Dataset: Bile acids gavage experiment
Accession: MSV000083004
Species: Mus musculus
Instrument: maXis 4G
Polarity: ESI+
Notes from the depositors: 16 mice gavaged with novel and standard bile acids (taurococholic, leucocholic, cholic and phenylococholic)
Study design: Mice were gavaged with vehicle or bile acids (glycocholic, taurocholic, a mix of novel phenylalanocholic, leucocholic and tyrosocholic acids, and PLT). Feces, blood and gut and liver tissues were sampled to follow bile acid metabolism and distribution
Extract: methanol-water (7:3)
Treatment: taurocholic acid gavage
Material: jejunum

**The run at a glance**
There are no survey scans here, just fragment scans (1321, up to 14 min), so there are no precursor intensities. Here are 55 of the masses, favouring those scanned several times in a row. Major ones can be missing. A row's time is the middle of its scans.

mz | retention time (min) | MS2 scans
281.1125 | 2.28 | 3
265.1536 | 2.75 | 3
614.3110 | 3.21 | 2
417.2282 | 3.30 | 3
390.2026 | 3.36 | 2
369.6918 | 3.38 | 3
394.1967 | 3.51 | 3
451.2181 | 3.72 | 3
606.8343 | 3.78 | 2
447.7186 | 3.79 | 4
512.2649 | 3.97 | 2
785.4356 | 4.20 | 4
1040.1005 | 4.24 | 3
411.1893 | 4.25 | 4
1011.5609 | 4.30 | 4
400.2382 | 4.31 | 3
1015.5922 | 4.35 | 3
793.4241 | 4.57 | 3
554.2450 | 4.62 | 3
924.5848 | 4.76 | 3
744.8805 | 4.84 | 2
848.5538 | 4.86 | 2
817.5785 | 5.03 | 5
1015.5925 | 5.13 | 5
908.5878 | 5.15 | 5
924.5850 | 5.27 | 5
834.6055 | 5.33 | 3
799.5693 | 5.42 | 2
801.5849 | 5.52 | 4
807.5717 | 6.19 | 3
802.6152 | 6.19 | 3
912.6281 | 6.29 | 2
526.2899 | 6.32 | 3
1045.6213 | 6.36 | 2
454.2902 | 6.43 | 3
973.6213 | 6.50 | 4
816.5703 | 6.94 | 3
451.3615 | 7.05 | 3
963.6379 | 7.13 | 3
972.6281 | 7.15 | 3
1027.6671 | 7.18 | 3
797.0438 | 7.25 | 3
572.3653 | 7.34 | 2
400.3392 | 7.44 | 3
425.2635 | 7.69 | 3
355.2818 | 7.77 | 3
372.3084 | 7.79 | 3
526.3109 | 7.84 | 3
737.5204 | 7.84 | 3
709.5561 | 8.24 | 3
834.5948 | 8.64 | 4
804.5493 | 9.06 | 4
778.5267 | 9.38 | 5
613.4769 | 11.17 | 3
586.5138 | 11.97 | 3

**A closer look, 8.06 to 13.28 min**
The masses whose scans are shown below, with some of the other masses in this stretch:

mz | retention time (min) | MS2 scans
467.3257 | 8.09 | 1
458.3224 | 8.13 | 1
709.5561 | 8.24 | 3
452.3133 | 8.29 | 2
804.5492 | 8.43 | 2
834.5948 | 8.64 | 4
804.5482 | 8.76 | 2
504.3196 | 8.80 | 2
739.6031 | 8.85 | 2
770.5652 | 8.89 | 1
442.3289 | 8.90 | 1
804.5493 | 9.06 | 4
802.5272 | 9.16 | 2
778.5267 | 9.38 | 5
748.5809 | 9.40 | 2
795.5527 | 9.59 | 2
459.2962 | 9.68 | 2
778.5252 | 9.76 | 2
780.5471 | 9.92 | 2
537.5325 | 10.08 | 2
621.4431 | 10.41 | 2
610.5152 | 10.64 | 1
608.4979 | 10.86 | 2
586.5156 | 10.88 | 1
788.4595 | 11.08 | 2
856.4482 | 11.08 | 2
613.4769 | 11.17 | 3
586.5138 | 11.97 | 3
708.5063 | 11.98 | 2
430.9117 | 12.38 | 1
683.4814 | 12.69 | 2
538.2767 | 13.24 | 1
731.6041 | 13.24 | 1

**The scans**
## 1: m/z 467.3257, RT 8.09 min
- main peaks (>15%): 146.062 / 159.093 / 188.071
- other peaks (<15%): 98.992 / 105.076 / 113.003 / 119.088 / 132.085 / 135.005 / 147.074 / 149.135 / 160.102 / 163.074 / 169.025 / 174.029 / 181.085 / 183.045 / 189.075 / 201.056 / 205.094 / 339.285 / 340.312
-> Best ion formula, uncertain: C29H43N2O3+. A better scan would help confirm this. Much of the strong signal is not assigned to this ion.

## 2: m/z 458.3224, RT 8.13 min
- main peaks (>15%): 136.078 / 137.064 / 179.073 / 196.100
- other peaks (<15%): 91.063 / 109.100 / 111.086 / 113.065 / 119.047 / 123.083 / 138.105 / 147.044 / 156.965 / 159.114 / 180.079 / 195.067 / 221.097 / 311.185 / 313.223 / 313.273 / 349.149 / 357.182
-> Best ion formula, uncertain: C28H44NO4+. A better scan would help confirm this. Much of the strong signal is not assigned to this ion.

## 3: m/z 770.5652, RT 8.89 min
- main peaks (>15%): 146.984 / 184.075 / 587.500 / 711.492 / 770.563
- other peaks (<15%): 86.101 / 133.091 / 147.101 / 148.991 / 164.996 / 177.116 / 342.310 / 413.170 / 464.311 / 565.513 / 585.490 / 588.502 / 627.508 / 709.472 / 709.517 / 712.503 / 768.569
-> Best ion formula, uncertain: C43H81NO8P+.
Assigned peaks:
- 770.563: C43H81NO8P+ (precursor)
- 712.503: C40H73O8P+•
- 709.517: C41H74O7P+ loss of C2H7NO
- 585.490: C38H65O4+
- 184.075: C12H10NO+
- 164.996: C4H6O5P+
- 147.101: C7H15O3+
- 146.984: C4H4O4P+

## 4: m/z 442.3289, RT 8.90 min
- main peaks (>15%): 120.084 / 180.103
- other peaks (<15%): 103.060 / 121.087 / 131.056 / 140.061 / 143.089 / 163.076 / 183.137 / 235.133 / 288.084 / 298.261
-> Ion formula C28H44NO3+; adduct and structure open. A better scan would help confirm this. Much of the strong signal is not assigned to this ion.

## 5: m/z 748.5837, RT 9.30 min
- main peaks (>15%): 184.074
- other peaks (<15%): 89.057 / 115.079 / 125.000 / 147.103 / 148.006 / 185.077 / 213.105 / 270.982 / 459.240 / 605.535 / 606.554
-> phosphatidylcholine; PC 33:0; C41H82NO8P; [M+H]+. Only the total of carbons and double bonds is known.
Assigned peaks:
- 184.074: C5H15NO4P+
- 147.103: C7H15O3+
- 125.000: C2H6O4P+

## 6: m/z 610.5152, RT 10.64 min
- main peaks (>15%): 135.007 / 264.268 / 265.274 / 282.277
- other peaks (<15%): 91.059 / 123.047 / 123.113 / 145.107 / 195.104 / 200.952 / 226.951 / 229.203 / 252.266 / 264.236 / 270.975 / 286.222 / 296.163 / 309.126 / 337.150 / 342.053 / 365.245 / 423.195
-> C40H68NO3+; most likely C40H67NO3 as [M+H]+. No structure assigned.

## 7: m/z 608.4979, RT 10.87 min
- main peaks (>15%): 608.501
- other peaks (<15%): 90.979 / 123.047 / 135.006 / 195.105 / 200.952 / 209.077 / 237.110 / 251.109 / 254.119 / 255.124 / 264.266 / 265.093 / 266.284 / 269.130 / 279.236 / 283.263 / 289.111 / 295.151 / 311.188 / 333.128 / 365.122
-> Best ion formula, uncertain: C38H67NNaO3+. This ion alone may not settle the call.

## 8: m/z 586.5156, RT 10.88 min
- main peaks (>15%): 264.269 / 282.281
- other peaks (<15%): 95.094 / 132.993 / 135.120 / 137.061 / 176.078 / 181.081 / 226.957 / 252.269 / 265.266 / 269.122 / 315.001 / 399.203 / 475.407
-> Likely the lipid Cer 38:5;O2 (C38H67NO3, [M+H]+).
Assigned peaks:
- 282.281: C18H36NO+
- 264.269: C18H34N+
- 252.269: C17H34N+
- 137.061: C8H9O2+

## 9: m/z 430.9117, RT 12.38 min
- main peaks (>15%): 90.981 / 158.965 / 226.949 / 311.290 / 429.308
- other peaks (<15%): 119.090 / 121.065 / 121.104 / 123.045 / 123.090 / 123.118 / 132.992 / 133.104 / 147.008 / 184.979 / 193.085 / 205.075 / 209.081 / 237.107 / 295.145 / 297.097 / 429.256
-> Low-mass fragments fit 123.118 C9H15+, 123.045 C7H7O2+, 121.065 C8H9O+. No confident formula. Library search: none.

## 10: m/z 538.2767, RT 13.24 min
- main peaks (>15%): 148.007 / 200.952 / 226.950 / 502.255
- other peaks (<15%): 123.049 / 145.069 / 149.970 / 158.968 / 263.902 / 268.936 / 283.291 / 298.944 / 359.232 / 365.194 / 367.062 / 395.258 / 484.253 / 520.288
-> C26H45NNaO7S+; most likely C26H45NO7S as [M+Na]+. No structure assigned.

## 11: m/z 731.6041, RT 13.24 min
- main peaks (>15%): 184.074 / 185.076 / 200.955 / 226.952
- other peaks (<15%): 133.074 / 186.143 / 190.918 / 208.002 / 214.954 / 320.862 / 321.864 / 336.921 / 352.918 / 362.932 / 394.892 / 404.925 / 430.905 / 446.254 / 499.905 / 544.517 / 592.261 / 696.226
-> SM 36:1;O2, C41H83N2O6P, [M+H]+; sphingomyelin by its class-specific fragments. Sum composition; the individual chains are not resolved.
Assigned peaks:
- 208.002: C5H7NO6P+
- 184.074: C5H15NO4P+

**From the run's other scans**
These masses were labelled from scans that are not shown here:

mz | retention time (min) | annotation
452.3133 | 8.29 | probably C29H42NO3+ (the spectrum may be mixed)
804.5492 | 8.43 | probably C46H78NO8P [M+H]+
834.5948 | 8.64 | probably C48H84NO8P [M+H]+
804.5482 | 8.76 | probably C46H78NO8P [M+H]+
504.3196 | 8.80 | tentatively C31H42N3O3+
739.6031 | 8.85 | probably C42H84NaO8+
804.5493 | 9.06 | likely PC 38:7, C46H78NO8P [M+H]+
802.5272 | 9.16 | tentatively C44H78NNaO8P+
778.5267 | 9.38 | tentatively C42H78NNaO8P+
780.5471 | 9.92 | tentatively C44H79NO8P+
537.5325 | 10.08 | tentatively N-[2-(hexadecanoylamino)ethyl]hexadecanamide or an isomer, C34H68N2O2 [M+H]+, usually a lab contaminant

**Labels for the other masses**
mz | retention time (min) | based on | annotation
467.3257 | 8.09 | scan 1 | tentatively C29H43N2O3+ (the spectrum may be mixed)
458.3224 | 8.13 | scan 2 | tentatively C28H44NO4+ (the spectrum may be mixed)
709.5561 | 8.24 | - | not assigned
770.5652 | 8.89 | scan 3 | tentatively C43H81NO8P+
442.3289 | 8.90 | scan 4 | probably C28H44NO3+ (the spectrum may be mixed)
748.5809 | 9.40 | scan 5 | PC 33:0, C41H82NO8P [M+H]+
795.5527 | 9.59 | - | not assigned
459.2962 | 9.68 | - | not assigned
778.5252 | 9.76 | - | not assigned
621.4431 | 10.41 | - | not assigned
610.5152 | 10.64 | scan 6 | probably C40H67NO3 [M+H]+
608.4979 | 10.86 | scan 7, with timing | probably [M+Na]+ of the molecule that gives 586.5156 (likely Cer 38:5;O2)
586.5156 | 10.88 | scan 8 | likely Cer 38:5;O2, C38H67NO3 [M+H]+
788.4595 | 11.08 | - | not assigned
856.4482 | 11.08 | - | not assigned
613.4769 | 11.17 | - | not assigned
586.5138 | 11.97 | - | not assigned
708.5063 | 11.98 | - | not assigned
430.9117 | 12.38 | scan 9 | not assigned
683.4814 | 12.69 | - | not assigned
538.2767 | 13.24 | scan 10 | probably C26H45NO7S [M+Na]+
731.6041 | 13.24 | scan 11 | SM 36:1;O2, C41H83N2O6P [M+H]+

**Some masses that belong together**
- At 10.88 min, 2 masses probably come from one molecule, likely Cer 38:5;O2 (C38H67NO3): 586.5156 [M+H]+ and 608.4979 [M+Na]+.